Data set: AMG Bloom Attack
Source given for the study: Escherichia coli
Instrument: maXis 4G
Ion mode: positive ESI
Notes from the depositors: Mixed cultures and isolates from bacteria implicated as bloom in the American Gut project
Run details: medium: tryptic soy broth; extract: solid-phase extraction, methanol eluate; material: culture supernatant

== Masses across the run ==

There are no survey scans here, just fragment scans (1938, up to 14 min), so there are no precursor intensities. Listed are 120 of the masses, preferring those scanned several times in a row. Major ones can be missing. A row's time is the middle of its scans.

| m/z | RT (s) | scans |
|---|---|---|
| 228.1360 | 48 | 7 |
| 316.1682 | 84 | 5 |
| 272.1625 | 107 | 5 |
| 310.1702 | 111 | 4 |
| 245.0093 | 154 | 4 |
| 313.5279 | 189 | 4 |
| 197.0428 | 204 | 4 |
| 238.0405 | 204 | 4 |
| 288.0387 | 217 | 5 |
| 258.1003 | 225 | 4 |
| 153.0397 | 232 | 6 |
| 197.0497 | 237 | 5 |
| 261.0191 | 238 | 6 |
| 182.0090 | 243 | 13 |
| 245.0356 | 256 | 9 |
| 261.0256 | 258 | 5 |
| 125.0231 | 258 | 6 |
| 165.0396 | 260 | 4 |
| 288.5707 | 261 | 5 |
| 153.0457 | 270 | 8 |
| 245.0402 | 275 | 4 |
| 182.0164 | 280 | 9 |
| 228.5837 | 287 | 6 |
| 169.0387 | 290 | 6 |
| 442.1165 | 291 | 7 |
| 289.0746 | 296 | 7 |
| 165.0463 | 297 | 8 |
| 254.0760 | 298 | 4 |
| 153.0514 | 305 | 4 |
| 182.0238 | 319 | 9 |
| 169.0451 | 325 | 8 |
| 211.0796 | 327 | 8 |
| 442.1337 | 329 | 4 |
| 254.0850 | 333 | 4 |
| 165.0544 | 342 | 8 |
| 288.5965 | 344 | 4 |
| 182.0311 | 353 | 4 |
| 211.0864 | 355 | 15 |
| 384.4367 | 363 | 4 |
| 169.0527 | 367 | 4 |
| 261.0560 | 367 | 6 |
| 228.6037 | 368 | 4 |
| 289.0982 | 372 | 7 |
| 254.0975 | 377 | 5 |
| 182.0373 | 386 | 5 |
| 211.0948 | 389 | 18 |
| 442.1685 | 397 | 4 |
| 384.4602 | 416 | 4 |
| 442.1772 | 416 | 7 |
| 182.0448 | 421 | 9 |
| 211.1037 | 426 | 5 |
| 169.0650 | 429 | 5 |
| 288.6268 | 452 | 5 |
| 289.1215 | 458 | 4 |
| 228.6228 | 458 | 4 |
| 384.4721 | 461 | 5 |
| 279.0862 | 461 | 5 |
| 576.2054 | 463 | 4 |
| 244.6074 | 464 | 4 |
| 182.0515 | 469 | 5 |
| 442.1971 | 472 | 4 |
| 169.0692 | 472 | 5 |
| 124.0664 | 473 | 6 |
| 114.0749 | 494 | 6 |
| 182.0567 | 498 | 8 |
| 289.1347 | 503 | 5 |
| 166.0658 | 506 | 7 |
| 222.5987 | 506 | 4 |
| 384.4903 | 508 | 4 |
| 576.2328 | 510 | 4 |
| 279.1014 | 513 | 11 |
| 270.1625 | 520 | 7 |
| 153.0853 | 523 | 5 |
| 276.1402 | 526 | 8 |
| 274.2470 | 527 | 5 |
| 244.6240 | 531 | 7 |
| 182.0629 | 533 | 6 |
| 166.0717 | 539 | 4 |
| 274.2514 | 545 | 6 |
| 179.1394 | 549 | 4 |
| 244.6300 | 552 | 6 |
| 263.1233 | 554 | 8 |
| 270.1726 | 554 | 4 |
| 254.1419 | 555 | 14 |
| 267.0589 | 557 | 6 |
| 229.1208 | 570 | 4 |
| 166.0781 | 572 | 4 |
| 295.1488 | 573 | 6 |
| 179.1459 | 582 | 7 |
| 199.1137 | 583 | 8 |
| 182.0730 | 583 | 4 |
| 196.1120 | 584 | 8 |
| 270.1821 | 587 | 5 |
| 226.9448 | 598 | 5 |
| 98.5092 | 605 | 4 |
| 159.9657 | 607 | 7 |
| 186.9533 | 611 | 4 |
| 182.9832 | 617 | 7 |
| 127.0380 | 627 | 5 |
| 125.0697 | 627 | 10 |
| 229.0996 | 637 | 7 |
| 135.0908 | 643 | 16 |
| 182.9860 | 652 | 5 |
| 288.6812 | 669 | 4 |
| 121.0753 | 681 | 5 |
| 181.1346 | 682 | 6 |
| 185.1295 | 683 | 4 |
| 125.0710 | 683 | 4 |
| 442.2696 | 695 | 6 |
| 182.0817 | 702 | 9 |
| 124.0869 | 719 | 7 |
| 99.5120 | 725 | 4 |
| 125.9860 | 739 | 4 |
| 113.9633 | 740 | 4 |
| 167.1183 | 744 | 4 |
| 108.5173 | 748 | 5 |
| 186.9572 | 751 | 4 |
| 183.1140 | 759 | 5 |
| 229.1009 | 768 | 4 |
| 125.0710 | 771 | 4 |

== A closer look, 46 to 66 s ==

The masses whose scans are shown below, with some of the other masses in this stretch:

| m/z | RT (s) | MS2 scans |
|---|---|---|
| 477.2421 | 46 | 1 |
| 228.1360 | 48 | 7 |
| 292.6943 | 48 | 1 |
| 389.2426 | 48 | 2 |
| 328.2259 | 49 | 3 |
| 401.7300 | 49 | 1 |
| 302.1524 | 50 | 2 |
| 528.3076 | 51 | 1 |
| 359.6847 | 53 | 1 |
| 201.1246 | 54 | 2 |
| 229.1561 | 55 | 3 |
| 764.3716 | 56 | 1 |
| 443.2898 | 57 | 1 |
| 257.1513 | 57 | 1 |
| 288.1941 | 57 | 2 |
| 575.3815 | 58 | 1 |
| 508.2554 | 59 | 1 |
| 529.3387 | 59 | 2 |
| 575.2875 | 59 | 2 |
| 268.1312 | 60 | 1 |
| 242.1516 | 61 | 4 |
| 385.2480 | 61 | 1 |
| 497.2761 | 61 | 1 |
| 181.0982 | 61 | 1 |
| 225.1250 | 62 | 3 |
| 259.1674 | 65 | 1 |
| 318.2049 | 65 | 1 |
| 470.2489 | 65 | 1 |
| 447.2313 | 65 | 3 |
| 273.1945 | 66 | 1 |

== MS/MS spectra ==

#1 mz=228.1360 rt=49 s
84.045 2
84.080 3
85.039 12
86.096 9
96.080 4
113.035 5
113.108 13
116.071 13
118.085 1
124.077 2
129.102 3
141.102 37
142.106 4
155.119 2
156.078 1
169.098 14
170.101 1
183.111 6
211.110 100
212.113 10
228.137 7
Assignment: Likely formula C10H17N3O3 ([M+H]+, ion C10H18N3O3+).

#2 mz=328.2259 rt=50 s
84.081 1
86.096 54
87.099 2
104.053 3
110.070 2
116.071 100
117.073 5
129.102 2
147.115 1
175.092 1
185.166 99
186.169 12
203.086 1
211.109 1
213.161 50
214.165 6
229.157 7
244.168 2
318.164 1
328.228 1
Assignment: Likely formula C16H29N3O4 ([M+H]+, ion C16H30N3O4+). (p = 1.00). Class: Carboxylic acids and derivatives.
Possible structures for C16H29N3O4 [M+H]+ (probability):
  29% Val-Leu-Pro, CC(C)CC(NC(=O)C(N)C(C)C)C(=O)N1CCCC1C(=O)O
  14% Val-Ile-Pro, CCC(C)C(NC(=O)C(N)C(C)C)C(=O)N1CCCC1C(=O)O
  6% Ile-Val-Pro, CCC(C)C(N)C(=O)NC(C(=O)N1CCCC1C(=O)O)C(C)C
  5% Leu-Val-Pro, CC(C)CC(N)C(=O)NC(C(=O)N1CCCC1C(=O)O)C(C)C
  46% none of these
Assigned peaks:
  213.161: C11H21N2O2+ (C5H9NO2 lost)
  185.166: C10H21N2O+ (C6H9NO3 lost)
  116.071: C5H10NO2+
  86.096: C5H12N+

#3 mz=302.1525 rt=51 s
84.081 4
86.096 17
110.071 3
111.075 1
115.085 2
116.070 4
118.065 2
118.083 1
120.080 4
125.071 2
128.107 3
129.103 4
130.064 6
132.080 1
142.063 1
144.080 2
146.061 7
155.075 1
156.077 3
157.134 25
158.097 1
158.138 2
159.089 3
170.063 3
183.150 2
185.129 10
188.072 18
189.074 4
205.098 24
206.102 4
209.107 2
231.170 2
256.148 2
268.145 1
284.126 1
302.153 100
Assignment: Candidate ion formulas, none certain: C13H24N3O3S+, score 0.57; C16H20N3O3+, score 0.10. The first would be C13H23N3O3S as [M+H]+. Assuming C13H24N3O3S+: assigned ions: 256.148 C12H22N3OS+, 231.170 C11H23N2O3+, 188.072 C8H14NO2S+, 185.129 C9H17N2O2+, 183.150 C10H19N2O+, 170.063 C8H12NOS+, 158.097 C11H12N+, 157.134 C8H17N2O+, 156.077 C6H10N3O2+, 146.061 C9H8NO+, 144.080 C10H10N+, 142.063 C10H8N+, 132.080 C9H10N+, 130.064 C9H8N+, 129.103 C6H13N2O+, 128.107 C7H14NO+, 125.071 C6H9N2O+, 120.080 C8H10N+, 118.065 C8H8N+, 116.070 C5H10NO2+, 115.085 C5H11N2O+, 110.071 C5H8N3+, 86.096 C5H12N+, 84.081 C5H10N+. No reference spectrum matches.

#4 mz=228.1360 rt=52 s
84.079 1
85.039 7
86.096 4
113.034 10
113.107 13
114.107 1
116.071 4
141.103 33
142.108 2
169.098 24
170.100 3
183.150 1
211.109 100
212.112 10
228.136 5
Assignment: Likely formula C10H17N3O3 ([M+H]+, ion C10H18N3O3+). (p = 0.89). Class: Carboxylic acids and derivatives.
Possible structures for C10H17N3O3 [M+H]+ (probability):
  39% Cordycedipeptide A, CCC(C)C1NC(=O)C(CC(N)=O)NC1=O
  20% CC(C)CC1NC(=O)C(CC(N)=O)NC1=O
  41% none of these
Assigned peaks:
  228.136: C10H18N3O3+ precursor
  211.109: C10H15N2O3+ (NH3 lost)
  169.098: C8H13N2O2+ (C2H5NO lost)
  141.103: C7H13N2O+ (C3H5NO2 lost)
  113.107: C6H13N2+ (C4H5NO3 lost)
  113.034: C4H5N2O2+ (C6H13NO lost)
  85.039: C3H5N2O+ (C7H13NO2 lost)

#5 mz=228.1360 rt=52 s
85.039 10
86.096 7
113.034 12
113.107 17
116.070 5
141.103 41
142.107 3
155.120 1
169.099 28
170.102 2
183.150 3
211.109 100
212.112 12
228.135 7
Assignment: Likely formula C10H17N3O3 ([M+H]+, ion C10H18N3O3+). (p = 0.89). Class: Carboxylic acids and derivatives.
Possible structures for C10H17N3O3 [M+H]+ (probability):
  39% Cordycedipeptide A, CCC(C)C1NC(=O)C(CC(N)=O)NC1=O
  20% CC(C)CC1NC(=O)C(CC(N)=O)NC1=O
  41% none of these
Assigned peaks:
  228.135: C10H18N3O3+ precursor
  211.109: C10H15N2O3+ (NH3 lost)
  141.103: C7H13N2O+ (C3H5NO2 lost)
  116.070: C5H10NO2+ (C5H8N2O lost)
  113.107: C6H13N2+ (C4H5NO3 lost)
  113.034: C4H5N2O2+ (C6H13NO lost)
  86.096: C5H12N+ (C5H6N2O3 lost)
  85.039: C3H5N2O+ (C7H13NO2 lost)

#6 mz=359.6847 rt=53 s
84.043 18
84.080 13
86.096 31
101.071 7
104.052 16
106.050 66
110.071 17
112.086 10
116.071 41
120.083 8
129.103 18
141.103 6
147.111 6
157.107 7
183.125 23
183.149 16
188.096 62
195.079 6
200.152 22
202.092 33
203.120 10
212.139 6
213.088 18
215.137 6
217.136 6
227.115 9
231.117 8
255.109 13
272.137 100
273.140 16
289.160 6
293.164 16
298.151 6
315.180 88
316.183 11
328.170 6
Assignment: By mass alone: 147.111 C6H15N2O2+, 141.103 C7H13N2O+, 129.103 C6H13N2O+, 116.071 C5H10NO2+, 101.071 C4H9N2O+, 86.096 C5H12N+, 84.080 C5H10N+. Formula: undetermined. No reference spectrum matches.

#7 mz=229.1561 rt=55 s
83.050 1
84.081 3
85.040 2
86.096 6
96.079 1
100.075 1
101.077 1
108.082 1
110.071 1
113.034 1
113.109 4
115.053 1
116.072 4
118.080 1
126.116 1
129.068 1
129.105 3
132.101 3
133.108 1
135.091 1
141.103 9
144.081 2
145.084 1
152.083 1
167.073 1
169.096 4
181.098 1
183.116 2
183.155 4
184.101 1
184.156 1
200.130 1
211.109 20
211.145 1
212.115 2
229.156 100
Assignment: Likely formula C11H20N2O3 ([M+H]+, ion C11H21N2O3+).

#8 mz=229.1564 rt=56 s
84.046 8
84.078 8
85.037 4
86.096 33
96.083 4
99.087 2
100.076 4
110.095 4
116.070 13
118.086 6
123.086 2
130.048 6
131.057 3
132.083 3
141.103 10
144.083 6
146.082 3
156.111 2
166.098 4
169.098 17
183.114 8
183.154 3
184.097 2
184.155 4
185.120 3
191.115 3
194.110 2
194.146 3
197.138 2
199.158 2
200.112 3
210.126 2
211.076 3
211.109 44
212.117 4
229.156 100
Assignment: Likely formula C11H20N2O3 ([M+H]+, ion C11H21N2O3+). A better scan would help confirm this. (p = 0.90).
Assigned peaks:
  229.156: C11H21N2O3+ precursor
  184.097: C9H14NO3+ (C2H7N lost)
  183.114: C9H15N2O2+ (C2H6O lost)
  169.098: C8H13N2O2+ (C3H8O lost)
  146.082: C6H12NO3+ (C5H9N lost)
  141.103: C7H13N2O+ (C4H8O2 lost)
  118.086: C5H12NO2+ (C6H9NO lost)
  116.070: C5H10NO2+ (C6H11NO lost)
  110.095: C7H12N+ (C4H9NO3 lost)
  100.076: C5H10NO+ (C6H11NO2 lost)
  86.096: C5H12N+ (C6H9NO3 lost)

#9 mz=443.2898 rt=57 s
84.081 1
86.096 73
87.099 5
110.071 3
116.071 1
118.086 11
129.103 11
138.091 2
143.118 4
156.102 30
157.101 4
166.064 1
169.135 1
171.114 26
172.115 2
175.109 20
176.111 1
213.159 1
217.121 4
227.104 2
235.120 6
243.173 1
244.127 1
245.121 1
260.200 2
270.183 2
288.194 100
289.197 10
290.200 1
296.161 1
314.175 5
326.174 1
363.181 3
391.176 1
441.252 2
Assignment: By mass alone: 118.086 C5H12NO2+, 86.096 C5H12N+. Candidate ion formulas, none certain: C26H39N2O4+, score 0.31. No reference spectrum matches.

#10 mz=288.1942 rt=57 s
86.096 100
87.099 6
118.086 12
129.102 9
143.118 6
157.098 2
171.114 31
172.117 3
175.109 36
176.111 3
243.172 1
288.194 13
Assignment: [M+H]+ of C13H25N3O4; a weak lead is Ile-Gly-Val, CCC(C)C(N)C(=O)NCC(=O)NC(C(=O)O)C(C)C or something close to it. (p = 0.56). Class: Polypeptides.
Assigned peaks:
  288.194: C13H26N3O4+ precursor
  175.109: C7H15N2O3+ (C6H11NO lost)
  171.114: C8H15N2O2+ (C5H11NO2 lost)
  143.118: C7H15N2O+ (C6H11NO3 lost)
  129.102: C6H13N2O+ (C7H13NO3 lost)
  118.086: C5H12NO2+ (C8H14N2O2 lost)
  86.096: C5H12N+

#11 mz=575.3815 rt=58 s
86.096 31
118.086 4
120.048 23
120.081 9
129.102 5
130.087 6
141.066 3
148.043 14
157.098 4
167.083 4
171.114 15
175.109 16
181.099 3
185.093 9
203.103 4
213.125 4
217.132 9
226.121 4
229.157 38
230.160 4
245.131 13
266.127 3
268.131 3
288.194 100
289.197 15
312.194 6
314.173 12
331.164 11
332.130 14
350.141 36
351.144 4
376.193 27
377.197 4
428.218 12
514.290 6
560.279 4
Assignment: Appears at about the same time as scan 10, and together they fit one molecule, C13H25N3O4, as [M+H]+ there and [2M+H]+ here. From this scan alone: Possibly a dimer of the ion at 288.194. By mass alone: 120.081 C8H10N+, 86.096 C5H12N+. Formula: undetermined. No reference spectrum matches.

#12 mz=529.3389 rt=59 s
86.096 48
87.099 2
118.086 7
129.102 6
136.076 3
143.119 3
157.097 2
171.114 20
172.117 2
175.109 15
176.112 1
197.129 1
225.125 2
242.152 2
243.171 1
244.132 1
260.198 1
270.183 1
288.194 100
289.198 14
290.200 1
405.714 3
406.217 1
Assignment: By mass alone: 118.086 C5H12NO2+, 86.096 C5H12N+. Formula: undetermined. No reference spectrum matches.

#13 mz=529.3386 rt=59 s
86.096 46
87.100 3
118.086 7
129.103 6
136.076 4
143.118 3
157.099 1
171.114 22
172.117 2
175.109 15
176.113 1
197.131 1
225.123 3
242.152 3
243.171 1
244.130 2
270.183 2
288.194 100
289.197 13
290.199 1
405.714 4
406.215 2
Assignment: By mass alone: 118.086 C5H12NO2+, 86.096 C5H12N+. Formula: undetermined. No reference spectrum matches.

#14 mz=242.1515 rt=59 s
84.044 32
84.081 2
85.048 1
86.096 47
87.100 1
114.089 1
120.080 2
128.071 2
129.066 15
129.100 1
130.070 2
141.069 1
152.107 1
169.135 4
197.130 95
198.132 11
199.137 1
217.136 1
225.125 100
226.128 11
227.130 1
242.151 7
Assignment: [M+H]+ of C11H19N3O3; a weak lead is CC(C)CC1NC(=O)C(CCC(N)=O)NC1=O or something close to it. (p = 0.63). Class: Carboxylic acids and derivatives.
Assigned peaks:
  242.151: C11H20N3O3+ precursor
  225.125: C11H17N2O3+ (NH3 lost)
  129.066: C5H9N2O2+ (C6H11NO lost)
  86.096: C5H12N+ (C6H8N2O3 lost)
  84.044: C4H6NO+ (C7H14N2O2 lost)

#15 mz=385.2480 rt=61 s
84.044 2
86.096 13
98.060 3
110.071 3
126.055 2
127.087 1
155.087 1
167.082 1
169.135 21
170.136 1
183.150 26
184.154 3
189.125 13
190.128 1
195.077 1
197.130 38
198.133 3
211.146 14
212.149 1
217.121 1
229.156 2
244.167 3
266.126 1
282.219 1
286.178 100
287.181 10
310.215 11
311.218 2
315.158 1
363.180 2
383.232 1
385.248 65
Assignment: Neutral losses: C2H5NO2 to 310.215. By mass alone: 169.135 C9H17N2O+, 86.096 C5H12N+. Candidate ion formulas, none certain: C23H33N2O3+, score 0.33. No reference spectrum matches.

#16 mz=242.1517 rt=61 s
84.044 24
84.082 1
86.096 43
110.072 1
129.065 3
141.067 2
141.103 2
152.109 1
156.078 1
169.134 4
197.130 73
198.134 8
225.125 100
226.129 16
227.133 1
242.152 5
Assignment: Composition C11H20N3O3+; not identified further. (p = 1.00). Class: Carboxylic acids and derivatives.
Assigned peaks:
  242.152: C11H20N3O3+ precursor
  197.130: C10H17N2O2+ (CH3NO lost)
  86.096: C5H12N+ (C6H8N2O3 lost)
  84.044: C4H6NO+ (C7H14N2O2 lost)

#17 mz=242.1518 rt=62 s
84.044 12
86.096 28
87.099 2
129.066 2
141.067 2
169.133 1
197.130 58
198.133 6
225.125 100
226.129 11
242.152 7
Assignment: [M+H]+ of C11H19N3O3; a weak lead is CC(C)CC1NC(=O)C(CCC(N)=O)NC1=O or something close to it. (p = 0.63). Class: Carboxylic acids and derivatives.
Assigned peaks:
  242.152: C11H20N3O3+ precursor
  225.125: C11H17N2O3+ (NH3 lost)
  197.130: C10H17N2O2+ (CH3NO lost)
  86.096: C5H12N+ (C6H8N2O3 lost)
  84.044: C4H6NO+ (C7H14N2O2 lost)

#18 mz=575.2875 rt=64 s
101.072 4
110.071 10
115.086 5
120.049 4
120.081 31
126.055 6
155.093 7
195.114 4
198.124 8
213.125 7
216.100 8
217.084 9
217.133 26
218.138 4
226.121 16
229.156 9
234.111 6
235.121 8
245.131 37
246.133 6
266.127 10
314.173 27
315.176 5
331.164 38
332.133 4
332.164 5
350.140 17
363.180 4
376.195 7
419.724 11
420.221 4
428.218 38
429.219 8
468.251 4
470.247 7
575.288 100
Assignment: By mass alone: 120.081 C8H10N+, 115.086 C5H11N2O+, 101.072 C4H9N2O+. Formula: undetermined. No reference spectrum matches.

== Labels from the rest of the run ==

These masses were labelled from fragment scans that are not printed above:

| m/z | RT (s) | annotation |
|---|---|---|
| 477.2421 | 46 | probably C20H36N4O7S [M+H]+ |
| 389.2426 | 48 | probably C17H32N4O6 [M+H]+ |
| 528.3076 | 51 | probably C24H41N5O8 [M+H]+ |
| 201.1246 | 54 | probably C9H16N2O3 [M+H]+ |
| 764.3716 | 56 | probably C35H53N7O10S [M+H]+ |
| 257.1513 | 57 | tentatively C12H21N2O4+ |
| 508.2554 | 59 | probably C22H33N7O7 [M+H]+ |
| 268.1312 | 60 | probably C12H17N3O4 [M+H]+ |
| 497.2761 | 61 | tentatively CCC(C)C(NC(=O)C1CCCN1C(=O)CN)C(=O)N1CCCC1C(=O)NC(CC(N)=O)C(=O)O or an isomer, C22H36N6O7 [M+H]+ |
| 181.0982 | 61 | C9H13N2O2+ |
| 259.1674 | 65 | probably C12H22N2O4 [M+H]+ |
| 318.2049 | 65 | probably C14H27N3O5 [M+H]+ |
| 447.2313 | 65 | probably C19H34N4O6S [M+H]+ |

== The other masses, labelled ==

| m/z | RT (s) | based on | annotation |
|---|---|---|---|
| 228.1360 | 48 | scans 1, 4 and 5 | probably C10H17N3O3 [M+H]+ |
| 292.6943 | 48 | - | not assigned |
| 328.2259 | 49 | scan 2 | probably C16H29N3O4 [M+H]+ |
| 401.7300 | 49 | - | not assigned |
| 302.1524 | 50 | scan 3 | not assigned |
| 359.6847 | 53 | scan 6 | not assigned |
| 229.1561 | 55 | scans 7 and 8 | probably C11H20N2O3 [M+H]+ |
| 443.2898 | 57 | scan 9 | not assigned |
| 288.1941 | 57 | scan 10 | tentatively Ile-Gly-Val or an isomer, C13H25N3O4 [M+H]+ |
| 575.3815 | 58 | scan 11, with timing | probably [2M+H]+ of the molecule that gives 288.1941 (tentatively Ile-Gly-Val or an isomer) |
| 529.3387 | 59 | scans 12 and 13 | not assigned |
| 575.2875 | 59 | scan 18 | not assigned |
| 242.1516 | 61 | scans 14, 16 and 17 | tentatively CC(C)CC1NC(=O)C(CCC(N)=O)NC1=O or an isomer, C11H19N3O3 [M+H]+ |
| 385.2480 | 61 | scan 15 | not assigned |
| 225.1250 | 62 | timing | probably [M+H-NH3]+ of the molecule that gives 242.1516 (tentatively CC(C)CC1NC(=O)C(CCC(N)=O)NC1=O or an isomer) |
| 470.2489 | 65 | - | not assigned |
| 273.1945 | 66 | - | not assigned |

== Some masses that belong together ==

- At 57 s, 2 masses probably come from one molecule, tentatively Ile-Gly-Val or an isomer (C13H25N3O4): 288.1941 [M+H]+ and 575.3815 [2M+H]+.
- At 61 s, 2 masses probably come from one molecule, tentatively CC(C)CC1NC(=O)C(CCC(N)=O)NC1=O or an isomer (C11H19N3O3): 242.1516 [M+H]+ and 225.1250 [M+H-NH3]+.